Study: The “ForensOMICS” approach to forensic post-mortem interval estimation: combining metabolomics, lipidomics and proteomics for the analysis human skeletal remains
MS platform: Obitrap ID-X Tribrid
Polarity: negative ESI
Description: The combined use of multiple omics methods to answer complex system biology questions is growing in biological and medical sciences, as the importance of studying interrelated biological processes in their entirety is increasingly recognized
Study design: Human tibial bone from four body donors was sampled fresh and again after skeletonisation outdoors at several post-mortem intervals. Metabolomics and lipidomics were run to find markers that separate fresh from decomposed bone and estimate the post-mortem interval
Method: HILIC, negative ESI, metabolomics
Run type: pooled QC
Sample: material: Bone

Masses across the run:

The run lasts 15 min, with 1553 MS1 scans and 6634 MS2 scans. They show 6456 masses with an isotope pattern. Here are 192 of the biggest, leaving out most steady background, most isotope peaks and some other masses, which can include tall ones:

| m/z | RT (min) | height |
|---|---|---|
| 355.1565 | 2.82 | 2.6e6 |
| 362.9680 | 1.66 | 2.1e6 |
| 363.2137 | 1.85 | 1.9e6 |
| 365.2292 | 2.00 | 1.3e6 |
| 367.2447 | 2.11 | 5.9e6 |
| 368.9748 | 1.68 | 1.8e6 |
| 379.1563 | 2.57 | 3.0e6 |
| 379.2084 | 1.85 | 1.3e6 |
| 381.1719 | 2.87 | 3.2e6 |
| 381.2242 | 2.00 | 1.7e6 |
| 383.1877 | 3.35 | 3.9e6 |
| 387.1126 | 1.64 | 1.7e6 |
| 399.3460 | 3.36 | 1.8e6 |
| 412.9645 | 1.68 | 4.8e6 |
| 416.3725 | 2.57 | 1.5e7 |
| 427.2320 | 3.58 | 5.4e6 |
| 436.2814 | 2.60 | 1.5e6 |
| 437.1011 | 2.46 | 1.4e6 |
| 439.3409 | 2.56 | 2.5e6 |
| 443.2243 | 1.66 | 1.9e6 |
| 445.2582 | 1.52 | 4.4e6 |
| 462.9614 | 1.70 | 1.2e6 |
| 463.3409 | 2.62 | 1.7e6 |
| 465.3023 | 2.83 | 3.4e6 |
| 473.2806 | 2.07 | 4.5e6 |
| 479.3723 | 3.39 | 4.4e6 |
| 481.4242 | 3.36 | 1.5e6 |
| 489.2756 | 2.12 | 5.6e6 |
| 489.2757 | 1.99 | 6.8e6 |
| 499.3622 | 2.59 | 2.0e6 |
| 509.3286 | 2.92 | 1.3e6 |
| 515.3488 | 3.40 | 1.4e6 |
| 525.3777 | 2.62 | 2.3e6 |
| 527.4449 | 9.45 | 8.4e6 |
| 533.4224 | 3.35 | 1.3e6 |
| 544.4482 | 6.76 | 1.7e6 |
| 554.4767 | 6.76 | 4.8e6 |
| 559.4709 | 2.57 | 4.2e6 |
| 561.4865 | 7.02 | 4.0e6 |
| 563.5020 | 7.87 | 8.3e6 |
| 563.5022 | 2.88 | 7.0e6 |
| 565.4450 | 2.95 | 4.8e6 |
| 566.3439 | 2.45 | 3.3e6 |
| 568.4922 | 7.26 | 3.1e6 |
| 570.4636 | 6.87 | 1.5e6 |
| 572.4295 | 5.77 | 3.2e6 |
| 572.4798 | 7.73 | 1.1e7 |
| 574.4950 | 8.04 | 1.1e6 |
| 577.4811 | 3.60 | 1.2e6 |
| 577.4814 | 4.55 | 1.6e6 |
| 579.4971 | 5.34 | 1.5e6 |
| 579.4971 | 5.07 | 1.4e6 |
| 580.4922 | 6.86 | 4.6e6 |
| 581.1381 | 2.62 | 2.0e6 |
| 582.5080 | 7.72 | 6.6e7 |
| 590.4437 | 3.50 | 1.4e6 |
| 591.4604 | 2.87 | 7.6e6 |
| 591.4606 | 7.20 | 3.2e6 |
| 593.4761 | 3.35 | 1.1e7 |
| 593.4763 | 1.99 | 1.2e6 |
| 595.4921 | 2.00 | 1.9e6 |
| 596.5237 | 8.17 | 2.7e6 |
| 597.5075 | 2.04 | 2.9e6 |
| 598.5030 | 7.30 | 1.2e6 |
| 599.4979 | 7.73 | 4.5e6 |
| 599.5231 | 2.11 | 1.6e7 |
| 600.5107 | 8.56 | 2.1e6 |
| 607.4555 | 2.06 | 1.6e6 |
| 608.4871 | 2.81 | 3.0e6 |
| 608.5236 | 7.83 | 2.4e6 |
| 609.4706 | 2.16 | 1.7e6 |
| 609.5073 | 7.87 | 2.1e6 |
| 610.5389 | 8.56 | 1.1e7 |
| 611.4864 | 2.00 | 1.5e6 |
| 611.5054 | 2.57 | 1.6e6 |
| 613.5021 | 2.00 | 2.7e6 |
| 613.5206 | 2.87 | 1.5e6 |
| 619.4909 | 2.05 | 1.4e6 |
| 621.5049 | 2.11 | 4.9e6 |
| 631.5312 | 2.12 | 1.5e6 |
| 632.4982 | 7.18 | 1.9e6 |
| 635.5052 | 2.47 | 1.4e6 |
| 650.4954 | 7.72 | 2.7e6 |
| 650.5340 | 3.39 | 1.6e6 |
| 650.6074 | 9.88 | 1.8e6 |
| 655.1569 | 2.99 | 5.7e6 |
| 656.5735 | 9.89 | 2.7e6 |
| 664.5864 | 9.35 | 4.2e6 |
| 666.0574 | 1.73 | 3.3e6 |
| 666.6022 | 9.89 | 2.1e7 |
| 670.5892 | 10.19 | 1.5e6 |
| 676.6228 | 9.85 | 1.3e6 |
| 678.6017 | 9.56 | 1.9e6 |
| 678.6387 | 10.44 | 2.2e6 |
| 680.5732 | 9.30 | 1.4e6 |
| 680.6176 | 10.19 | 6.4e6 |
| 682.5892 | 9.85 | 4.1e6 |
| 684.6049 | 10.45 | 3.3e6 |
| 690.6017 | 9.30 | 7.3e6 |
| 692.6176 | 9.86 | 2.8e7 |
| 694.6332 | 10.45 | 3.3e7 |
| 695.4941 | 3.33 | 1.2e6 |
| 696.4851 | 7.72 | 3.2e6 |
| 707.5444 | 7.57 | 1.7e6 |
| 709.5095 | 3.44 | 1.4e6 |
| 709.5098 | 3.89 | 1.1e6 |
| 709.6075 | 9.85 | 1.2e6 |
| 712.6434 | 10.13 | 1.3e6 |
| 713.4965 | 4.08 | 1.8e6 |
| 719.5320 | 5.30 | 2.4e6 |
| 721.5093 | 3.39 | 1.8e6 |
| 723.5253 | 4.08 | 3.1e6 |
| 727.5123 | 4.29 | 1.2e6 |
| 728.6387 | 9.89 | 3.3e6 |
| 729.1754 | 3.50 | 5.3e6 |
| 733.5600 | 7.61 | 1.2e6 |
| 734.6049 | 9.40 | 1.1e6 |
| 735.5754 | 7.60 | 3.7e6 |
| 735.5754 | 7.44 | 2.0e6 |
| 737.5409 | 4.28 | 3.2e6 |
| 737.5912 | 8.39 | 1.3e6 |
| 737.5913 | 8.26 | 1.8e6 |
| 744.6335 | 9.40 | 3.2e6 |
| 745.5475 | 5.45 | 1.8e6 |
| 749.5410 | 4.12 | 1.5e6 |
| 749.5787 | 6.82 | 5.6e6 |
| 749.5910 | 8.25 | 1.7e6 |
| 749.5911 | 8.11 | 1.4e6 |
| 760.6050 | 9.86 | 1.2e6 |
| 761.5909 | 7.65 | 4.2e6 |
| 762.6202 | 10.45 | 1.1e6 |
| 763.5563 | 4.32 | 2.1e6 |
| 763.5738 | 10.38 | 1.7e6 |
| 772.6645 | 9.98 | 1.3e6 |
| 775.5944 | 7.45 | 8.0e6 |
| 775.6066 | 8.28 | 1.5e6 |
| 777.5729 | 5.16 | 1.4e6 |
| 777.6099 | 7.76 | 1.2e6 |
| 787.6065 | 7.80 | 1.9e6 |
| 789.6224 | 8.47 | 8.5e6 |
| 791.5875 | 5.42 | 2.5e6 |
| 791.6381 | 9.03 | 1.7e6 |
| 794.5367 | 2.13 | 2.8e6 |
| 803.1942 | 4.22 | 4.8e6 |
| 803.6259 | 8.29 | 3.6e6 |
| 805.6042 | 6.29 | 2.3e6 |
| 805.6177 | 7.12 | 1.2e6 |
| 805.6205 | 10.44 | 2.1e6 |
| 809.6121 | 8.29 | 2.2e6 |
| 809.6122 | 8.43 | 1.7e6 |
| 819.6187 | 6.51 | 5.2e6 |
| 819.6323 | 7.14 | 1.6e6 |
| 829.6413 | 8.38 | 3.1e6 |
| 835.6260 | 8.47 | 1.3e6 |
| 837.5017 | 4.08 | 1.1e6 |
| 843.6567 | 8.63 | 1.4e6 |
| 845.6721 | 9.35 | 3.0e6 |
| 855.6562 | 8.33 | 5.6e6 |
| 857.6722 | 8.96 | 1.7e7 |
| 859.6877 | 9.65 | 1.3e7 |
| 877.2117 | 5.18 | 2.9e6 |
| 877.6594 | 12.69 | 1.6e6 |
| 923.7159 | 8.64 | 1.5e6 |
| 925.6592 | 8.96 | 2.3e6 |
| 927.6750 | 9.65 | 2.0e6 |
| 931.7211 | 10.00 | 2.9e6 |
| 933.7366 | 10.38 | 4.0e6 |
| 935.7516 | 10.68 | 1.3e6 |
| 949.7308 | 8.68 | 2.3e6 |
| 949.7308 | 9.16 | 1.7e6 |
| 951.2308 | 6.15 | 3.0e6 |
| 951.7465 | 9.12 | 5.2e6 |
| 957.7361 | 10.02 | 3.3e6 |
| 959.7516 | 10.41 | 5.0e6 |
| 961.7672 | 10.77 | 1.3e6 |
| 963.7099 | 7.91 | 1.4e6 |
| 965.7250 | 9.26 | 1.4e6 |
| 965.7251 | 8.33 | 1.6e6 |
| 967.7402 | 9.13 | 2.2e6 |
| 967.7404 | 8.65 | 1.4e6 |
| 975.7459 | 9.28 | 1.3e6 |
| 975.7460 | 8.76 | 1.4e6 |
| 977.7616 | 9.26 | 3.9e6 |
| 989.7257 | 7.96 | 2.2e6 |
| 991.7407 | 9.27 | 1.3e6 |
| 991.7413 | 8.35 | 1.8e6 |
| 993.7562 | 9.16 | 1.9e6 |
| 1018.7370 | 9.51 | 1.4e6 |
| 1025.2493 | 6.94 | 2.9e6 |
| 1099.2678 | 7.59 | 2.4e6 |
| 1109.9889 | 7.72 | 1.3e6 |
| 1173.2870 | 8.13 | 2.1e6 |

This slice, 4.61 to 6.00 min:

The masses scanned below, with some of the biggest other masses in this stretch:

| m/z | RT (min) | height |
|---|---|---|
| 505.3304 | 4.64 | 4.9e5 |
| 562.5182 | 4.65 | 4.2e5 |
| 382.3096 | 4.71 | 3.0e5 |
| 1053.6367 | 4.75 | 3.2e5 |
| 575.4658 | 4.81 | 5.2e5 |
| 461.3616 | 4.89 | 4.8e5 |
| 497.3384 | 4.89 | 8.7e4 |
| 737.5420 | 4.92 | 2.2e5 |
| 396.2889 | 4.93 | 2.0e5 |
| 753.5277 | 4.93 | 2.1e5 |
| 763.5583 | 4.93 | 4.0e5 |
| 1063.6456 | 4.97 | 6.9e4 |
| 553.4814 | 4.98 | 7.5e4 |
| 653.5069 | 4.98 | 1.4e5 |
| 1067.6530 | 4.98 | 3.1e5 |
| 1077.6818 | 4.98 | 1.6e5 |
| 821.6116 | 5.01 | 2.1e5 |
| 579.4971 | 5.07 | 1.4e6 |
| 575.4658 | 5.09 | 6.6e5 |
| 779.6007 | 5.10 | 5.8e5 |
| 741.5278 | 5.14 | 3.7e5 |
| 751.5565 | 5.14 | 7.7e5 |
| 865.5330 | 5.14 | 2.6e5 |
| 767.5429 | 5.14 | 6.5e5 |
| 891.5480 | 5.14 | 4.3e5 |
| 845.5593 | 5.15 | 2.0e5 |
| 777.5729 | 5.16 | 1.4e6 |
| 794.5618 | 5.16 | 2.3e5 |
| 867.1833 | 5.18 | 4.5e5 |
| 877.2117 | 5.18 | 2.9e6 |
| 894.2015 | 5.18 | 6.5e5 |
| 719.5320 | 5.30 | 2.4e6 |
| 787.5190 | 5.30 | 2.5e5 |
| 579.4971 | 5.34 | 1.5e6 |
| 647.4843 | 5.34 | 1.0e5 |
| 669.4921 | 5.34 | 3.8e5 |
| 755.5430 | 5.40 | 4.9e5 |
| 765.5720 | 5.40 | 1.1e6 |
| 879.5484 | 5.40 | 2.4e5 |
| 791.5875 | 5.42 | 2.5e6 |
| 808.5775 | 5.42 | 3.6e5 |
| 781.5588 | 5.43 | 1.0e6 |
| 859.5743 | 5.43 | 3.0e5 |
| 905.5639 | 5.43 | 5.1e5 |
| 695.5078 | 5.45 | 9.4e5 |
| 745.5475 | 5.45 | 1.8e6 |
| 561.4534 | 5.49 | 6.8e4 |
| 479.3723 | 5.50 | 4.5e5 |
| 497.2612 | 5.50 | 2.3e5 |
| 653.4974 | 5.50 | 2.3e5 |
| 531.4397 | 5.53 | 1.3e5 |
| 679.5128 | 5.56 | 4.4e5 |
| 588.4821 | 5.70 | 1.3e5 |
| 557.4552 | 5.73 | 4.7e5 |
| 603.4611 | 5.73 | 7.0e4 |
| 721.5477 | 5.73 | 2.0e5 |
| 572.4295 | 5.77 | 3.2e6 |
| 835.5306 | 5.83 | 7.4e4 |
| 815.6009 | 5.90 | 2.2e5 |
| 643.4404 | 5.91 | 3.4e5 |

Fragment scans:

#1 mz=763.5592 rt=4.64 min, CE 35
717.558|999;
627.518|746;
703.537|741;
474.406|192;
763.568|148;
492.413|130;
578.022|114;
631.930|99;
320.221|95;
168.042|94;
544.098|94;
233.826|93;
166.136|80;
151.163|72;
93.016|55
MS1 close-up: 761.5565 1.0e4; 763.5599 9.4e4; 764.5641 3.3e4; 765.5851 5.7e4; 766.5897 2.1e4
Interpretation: Ion formula C40H80N2O9P-; adduct and structure open.

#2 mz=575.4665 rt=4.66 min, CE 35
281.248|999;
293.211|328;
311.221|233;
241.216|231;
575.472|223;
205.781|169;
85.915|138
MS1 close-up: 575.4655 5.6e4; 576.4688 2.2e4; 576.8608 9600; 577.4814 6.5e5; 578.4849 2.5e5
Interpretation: Best ion formula, uncertain: C36H63O5-.
Peak formulas, by exact mass: 241.216 C15H29O2- | 281.248 C18H33O2- | 293.211 C18H29O3- | 311.221 C18H31O4- | 575.472 C36H63O5- (precursor)

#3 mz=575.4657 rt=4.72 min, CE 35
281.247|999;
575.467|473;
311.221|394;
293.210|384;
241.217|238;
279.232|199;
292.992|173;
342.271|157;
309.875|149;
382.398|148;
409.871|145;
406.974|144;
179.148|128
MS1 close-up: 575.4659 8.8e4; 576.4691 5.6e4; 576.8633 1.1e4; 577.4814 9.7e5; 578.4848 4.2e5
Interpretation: Best ion formula, uncertain: C36H63O5-.
Peak formulas, by exact mass: 241.217 C15H29O2- | 279.232 C18H31O2- | 281.247 C18H33O2- | 293.210 C18H29O3- | 311.221 C18H31O4- | 575.467 C36H63O5- (precursor)

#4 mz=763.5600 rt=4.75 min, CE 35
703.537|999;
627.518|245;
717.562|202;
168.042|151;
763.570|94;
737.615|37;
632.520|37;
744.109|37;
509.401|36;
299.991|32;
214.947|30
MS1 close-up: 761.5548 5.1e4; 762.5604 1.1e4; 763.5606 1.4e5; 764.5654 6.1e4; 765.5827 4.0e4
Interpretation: Best ion formula, uncertain: C40H80N2O9P-. A better scan would help confirm this.
Peak formulas, by exact mass: 168.042 C4H11NO4P- | 703.537 C38H76N2O7P- (C2H4O2 lost)

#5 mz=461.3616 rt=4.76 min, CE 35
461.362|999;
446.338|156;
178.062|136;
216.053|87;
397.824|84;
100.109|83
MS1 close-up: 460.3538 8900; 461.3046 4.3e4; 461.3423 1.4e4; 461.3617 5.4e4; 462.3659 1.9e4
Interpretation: C29H49O4-; most likely C29H50O4 as [M-H]-. No structure assigned. A better scan would help confirm this. The spectrum may be mixed.

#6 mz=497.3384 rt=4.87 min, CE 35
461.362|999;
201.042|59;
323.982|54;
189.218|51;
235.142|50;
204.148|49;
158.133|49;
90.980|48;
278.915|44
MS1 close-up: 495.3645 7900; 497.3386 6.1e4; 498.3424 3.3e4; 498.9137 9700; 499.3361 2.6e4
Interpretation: Comes out with scan 5, and the two masses fit one molecule, C29H50O4, as [M-H]- there and [M+Cl]- here. So this ion is probably C29H50ClO4-.
Peak formulas, by exact mass: 461.362 C29H49O4- (HCl lost)

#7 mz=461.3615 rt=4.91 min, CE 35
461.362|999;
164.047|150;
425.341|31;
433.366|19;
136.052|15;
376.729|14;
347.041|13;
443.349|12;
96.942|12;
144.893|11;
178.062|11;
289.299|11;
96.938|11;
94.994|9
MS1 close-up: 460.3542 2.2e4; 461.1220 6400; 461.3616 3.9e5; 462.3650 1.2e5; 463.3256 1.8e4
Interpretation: C29H49O4-; most likely C29H50O4 as [M-H]-. No structure assigned.
Ranked candidates for C29H50O4 [M-H]-: CC1=C(C)C(=O)C2(CCC(C)(O)CCCC(C)CCCC(C)CCCC(C)C)OC2(C)C1=O: 0.08 | CC(=O)C12OC(C)(CCCC(C)CCCC(C)CCCC(C)C)CCC1(O)C(=O)C(C)=C2C: 0.08 | CC1=C(C)C2(OO)OC(C)(CCCC(C)CCCC(C)CCCC(C)C)CCC2=C(C)C1=O: 0.04 | CC1=C(C)C(=O)C2(C)OC(C)(CCCC(C)CCCC(C)CCCC(C)C)CCC2(O)C1=O: 0.04 | Alpha-Tocospiro A, CC(=O)C1(O)C(C)=C(C)C(=O)C12CCC(C)(CCCC(C)CCCC(C)CCCC(C)C)O2: 0.03 | none of these: 0.73
Peak formulas, by exact mass: 425.341 C29H45O2- (2 H2O lost) | 433.366 C28H49O3- (CO lost) | 443.349 C29H47O3- (H2O lost) | 461.362 C29H49O4- (precursor)

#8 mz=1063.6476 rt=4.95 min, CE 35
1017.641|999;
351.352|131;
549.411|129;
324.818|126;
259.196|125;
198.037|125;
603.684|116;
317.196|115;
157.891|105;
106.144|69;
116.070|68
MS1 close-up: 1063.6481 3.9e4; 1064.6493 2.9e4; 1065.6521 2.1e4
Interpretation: Mass differences fit CH2O2 to 1017.641.

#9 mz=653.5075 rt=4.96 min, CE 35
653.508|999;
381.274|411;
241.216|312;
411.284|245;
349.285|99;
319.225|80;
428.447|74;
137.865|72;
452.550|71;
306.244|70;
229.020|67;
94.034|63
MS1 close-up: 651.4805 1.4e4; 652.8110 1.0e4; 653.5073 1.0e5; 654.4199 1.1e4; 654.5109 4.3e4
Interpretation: Ion formula C37H69N2O7-; adduct and structure open.
Peak formulas, by exact mass: 241.216 C15H29O2- | 306.244 C19H32NO2- | 381.274 C21H37N2O4- | 411.284 C22H39N2O5- | 428.447 C27H58NO2- | 653.508 C37H69N2O7- (precursor)

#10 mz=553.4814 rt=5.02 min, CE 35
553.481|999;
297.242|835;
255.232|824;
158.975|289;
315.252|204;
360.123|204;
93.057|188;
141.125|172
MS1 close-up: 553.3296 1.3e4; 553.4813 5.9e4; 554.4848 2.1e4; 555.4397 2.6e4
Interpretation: Ion formula C34H65O5-; adduct and structure open.
Peak formulas, by exact mass: 93.057 C3H9O3- | 255.232 C16H31O2- | 297.242 C18H33O3- | 315.252 C18H35O4- | 553.481 C34H65O5- (precursor)

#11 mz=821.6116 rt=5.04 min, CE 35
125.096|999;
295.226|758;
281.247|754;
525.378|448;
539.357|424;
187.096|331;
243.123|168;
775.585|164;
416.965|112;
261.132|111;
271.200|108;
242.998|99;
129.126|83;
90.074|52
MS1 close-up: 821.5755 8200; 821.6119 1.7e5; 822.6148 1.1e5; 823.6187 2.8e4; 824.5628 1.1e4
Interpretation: Ion formula C48H85O10-; adduct and structure open.
Peak formulas, by exact mass: 125.096 C8H13O- | 187.096 C9H15O4- | 243.123 C12H19O5- | 261.132 C12H21O6- | 281.247 C18H33O2- | 295.226 C18H31O3- | 525.378 C30H53O7- | 539.357 C30H51O8-

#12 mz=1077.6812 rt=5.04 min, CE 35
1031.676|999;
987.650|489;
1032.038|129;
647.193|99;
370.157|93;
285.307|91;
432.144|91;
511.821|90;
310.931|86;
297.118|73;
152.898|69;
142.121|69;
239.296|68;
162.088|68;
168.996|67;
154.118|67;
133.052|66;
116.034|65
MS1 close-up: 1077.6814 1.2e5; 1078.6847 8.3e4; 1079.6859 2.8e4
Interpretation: Mass differences fit CH2O2 to 1031.676.

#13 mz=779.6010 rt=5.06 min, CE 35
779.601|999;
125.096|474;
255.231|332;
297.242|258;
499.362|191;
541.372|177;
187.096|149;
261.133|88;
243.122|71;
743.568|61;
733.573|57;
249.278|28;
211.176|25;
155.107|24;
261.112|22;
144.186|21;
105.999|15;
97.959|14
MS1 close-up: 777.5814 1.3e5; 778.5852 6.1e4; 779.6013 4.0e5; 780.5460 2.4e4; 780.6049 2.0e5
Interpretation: C46H83O9-; most likely C46H84O9 as [M-H]-. No structure assigned.
Peak formulas, by exact mass: 125.096 C8H13O- | 155.107 C9H15O2- | 187.096 C9H15O4- | 243.122 C12H19O5- | 255.231 C16H31O2- | 261.112 C15H17O4- | 261.133 C12H21O6- | 297.242 C18H33O3- | 499.362 C28H51O7- | 541.372 C30H53O8- | 779.601 C46H83O9- (precursor)

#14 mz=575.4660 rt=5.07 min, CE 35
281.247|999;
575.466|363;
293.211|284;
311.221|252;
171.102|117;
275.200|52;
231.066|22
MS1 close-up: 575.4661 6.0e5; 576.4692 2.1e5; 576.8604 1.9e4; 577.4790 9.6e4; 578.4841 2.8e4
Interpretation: Ion formula C34H64NaO5-; adduct and structure open. This ion alone may not settle the call.
Peak formulas, by exact mass: 171.102 C9H15O3- | 575.466 C34H64NaO5- (precursor)

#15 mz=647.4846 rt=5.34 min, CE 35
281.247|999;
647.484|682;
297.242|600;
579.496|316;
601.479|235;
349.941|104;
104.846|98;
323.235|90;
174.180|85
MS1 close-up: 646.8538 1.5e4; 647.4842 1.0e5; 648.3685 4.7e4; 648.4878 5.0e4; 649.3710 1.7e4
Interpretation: Mass differences fit CH2O2 to 601.479. Ranked ion formulas (unconfirmed): C39H67O7- 0.41; C34H67N2O9- 0.29.

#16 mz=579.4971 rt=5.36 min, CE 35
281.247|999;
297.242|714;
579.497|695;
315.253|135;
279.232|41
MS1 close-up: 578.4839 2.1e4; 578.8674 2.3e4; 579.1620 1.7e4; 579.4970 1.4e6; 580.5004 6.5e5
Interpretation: Ion formula C36H67O5-; adduct and structure open.
Peak formulas, by exact mass: 279.232 C18H31O2- | 281.247 C18H33O2- | 297.242 C18H33O3- | 315.253 C18H35O4- | 579.497 C36H67O5- (precursor)

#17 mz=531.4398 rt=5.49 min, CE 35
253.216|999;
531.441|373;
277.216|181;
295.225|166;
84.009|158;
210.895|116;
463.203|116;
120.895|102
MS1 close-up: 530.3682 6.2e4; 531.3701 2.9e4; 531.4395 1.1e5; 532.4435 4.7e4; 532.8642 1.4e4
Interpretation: [M-H]- of C34H60O4: FAHFA 18:2/16:1, CCCCCC=CCC=CCCCCCCCC(=O)OC(C=CCCCCCC)CCCCCCC(=O)O, or an isomer much like it. Class: Fatty Acyls.
Peak formulas, by exact mass: 253.216 C16H29O2- | 277.216 C18H29O2- | 295.225 C18H31O3- | 531.441 C34H59O4- (precursor)

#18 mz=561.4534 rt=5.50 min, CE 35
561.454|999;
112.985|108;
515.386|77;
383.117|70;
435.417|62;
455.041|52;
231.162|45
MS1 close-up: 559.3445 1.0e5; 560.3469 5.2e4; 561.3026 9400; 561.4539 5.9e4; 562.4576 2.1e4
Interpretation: Best ion formula, uncertain: C35H61O5-. This ion alone may not settle the call.

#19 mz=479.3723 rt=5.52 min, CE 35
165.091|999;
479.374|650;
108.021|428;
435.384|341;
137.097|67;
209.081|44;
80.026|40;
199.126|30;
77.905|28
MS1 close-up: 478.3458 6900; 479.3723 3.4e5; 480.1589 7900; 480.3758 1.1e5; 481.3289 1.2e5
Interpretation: C29H51O5-; most likely C29H52O5 as [M-H]-. No structure assigned.
Peak formulas, by exact mass: 137.097 C9H13O- | 165.091 C10H13O2- | 209.081 C11H13O4- | 435.384 C28H51O3- (CO2 lost) | 479.374 C29H51O5- (precursor)

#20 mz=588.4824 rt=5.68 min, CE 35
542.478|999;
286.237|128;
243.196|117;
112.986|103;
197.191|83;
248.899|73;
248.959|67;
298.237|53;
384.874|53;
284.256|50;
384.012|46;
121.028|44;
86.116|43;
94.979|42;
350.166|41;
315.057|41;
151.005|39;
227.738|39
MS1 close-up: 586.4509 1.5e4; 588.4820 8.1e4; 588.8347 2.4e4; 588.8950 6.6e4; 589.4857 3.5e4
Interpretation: Ion formula C33H66NO7-; adduct and structure open. Class: Sphingolipids.
Peak formulas, by exact mass: 121.028 C7H5O2- | 197.191 C13H25O- | 243.196 C14H27O3- | 284.256 C17H34NO2- | 286.237 C16H32NO3- | 298.237 C17H32NO3- | 542.478 C32H64NO5- (CH2O2 lost)

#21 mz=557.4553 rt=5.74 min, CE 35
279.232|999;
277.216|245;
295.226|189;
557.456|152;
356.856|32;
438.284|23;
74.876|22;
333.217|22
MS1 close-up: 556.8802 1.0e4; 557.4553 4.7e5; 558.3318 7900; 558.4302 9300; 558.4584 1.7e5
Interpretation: Ion formula C36H61O4-; adduct and structure open.
Peak formulas, by exact mass: 277.216 C18H29O2- | 279.232 C18H31O2- | 295.226 C18H31O3- | 557.456 C36H61O4- (precursor)

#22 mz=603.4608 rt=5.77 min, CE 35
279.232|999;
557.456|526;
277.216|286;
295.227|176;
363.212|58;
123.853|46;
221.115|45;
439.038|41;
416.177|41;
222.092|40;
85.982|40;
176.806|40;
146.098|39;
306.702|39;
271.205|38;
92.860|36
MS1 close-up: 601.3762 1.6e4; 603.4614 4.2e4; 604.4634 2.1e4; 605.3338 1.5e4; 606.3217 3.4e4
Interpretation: Ion formula C37H63O6-; adduct and structure open.
Peak formulas, by exact mass: 277.216 C18H29O2- | 279.232 C18H31O2- | 295.227 C18H31O3- | 557.456 C36H61O4- (CH2O2 lost)

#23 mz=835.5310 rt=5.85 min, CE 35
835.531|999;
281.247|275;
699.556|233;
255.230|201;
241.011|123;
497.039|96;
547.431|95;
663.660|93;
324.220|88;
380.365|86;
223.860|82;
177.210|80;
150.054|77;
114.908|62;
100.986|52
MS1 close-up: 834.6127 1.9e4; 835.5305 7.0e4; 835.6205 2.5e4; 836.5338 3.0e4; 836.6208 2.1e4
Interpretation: Fragments are those of a phosphatidylinositol. Mass fits PI 16:0_18:1, C43H81O13P, as [M-H]-. Chain lengths come from the fragments; sn-positions and double-bond positions are open.
Peak formulas, by exact mass: 255.230 C16H31O2- | 281.247 C18H33O2- | 835.531 C43H80O13P- (precursor)

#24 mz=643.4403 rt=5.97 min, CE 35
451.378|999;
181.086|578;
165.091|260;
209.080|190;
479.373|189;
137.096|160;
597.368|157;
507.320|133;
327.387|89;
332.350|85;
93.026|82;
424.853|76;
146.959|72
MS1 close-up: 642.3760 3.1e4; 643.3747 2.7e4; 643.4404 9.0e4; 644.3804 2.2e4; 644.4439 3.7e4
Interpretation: Best ion formula, uncertain: C35H63O10-.
Peak formulas, by exact mass: 137.096 C9H13O- | 165.091 C10H13O2- | 181.086 C10H13O3- | 209.080 C11H13O4- | 451.378 C28H51O4- | 479.373 C29H51O5- | 507.320 C25H47O10-

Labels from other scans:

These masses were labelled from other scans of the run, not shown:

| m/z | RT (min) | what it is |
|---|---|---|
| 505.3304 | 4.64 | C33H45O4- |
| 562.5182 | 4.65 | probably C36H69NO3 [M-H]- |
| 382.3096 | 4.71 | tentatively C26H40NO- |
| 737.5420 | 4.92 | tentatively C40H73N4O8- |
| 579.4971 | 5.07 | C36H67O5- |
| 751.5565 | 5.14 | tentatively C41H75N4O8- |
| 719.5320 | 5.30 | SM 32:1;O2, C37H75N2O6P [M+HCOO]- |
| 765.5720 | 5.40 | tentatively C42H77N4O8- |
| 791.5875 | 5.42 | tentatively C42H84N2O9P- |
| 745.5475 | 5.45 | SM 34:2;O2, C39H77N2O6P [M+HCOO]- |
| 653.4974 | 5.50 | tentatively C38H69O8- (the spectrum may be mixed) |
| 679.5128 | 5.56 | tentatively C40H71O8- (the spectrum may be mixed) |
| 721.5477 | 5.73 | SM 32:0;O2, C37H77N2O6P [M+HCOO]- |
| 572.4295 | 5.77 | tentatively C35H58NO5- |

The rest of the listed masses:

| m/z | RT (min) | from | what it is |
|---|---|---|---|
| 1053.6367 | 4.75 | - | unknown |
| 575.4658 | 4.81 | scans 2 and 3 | tentatively C36H63O5- |
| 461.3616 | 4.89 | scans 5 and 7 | probably C29H50O4 [M-H]- (the spectrum may be mixed) |
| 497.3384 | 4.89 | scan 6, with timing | probably [M+Cl]- of the molecule that gives 461.3616 (C29H50O4) |
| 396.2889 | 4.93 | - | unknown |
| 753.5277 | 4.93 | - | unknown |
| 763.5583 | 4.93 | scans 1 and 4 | probably C40H80N2O9P- |
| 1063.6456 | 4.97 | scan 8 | unknown |
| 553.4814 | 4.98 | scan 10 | C34H65O5- |
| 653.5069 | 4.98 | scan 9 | C37H69N2O7- |
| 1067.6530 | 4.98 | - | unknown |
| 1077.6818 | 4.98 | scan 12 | unknown |
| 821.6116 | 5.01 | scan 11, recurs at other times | C48H85O10- (perhaps background, or a peak's tail) |
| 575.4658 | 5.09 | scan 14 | probably C34H64NaO5- |
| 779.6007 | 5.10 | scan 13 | probably C46H84O9 [M-H]- |
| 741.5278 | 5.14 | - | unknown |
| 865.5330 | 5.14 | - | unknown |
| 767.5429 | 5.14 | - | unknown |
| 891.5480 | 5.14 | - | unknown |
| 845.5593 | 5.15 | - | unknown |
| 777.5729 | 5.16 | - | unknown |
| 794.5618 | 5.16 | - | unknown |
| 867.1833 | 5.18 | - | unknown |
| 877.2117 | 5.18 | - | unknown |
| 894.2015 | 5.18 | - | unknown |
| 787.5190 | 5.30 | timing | probably [M+HCOO+HCOONa]- of the molecule that gives 719.5320 (SM 32:1;O2) |
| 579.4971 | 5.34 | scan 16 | C36H67O5- |
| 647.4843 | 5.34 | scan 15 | unknown |
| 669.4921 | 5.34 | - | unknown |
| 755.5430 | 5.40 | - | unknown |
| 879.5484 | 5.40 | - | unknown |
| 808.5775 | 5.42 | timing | probably [M+NO3]- of the molecule that gives 791.5875 (tentatively C41H83N2O7P) |
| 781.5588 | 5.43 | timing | probably [M+Cl]- of the molecule that gives 791.5875 (tentatively C41H83N2O7P) |
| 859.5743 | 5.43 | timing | probably [M+HCOO+HCOONa]- of the molecule that gives 791.5875 (tentatively C41H83N2O7P) |
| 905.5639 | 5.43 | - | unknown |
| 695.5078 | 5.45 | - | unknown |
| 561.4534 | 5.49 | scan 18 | tentatively C35H61O5- |
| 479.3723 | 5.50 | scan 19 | probably C29H52O5 [M-H]- |
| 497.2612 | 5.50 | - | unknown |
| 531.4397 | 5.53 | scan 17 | FAHFA 18:2/16:1 or an isomer, C34H60O4 [M-H]- |
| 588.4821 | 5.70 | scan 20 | C33H66NO7- |
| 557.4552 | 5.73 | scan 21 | C36H61O4- |
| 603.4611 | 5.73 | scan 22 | C37H63O6- |
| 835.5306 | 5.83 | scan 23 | PI 16:0_18:1, C43H81O13P [M-H]- |
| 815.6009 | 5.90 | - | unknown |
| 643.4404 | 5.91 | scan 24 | tentatively C35H63O10- |

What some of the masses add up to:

- At 4.89 min, 2 masses probably come from one molecule, C29H50O4: 461.3616 [M-H]- and 497.3384 [M+Cl]-.
- At 5.30 min, 2 masses probably come from one molecule, SM 32:1;O2 (C37H75N2O6P): 719.5320 [M+HCOO]- and 787.5190 [M+HCOO+HCOONa]-.
- At 5.42 min, 4 masses probably come from one molecule, C41H83N2O7P: 791.5875 [M+HCOO]-, 781.5588 [M+Cl]-, 808.5775 [M+NO3]- and 859.5743 [M+HCOO+HCOONa]-.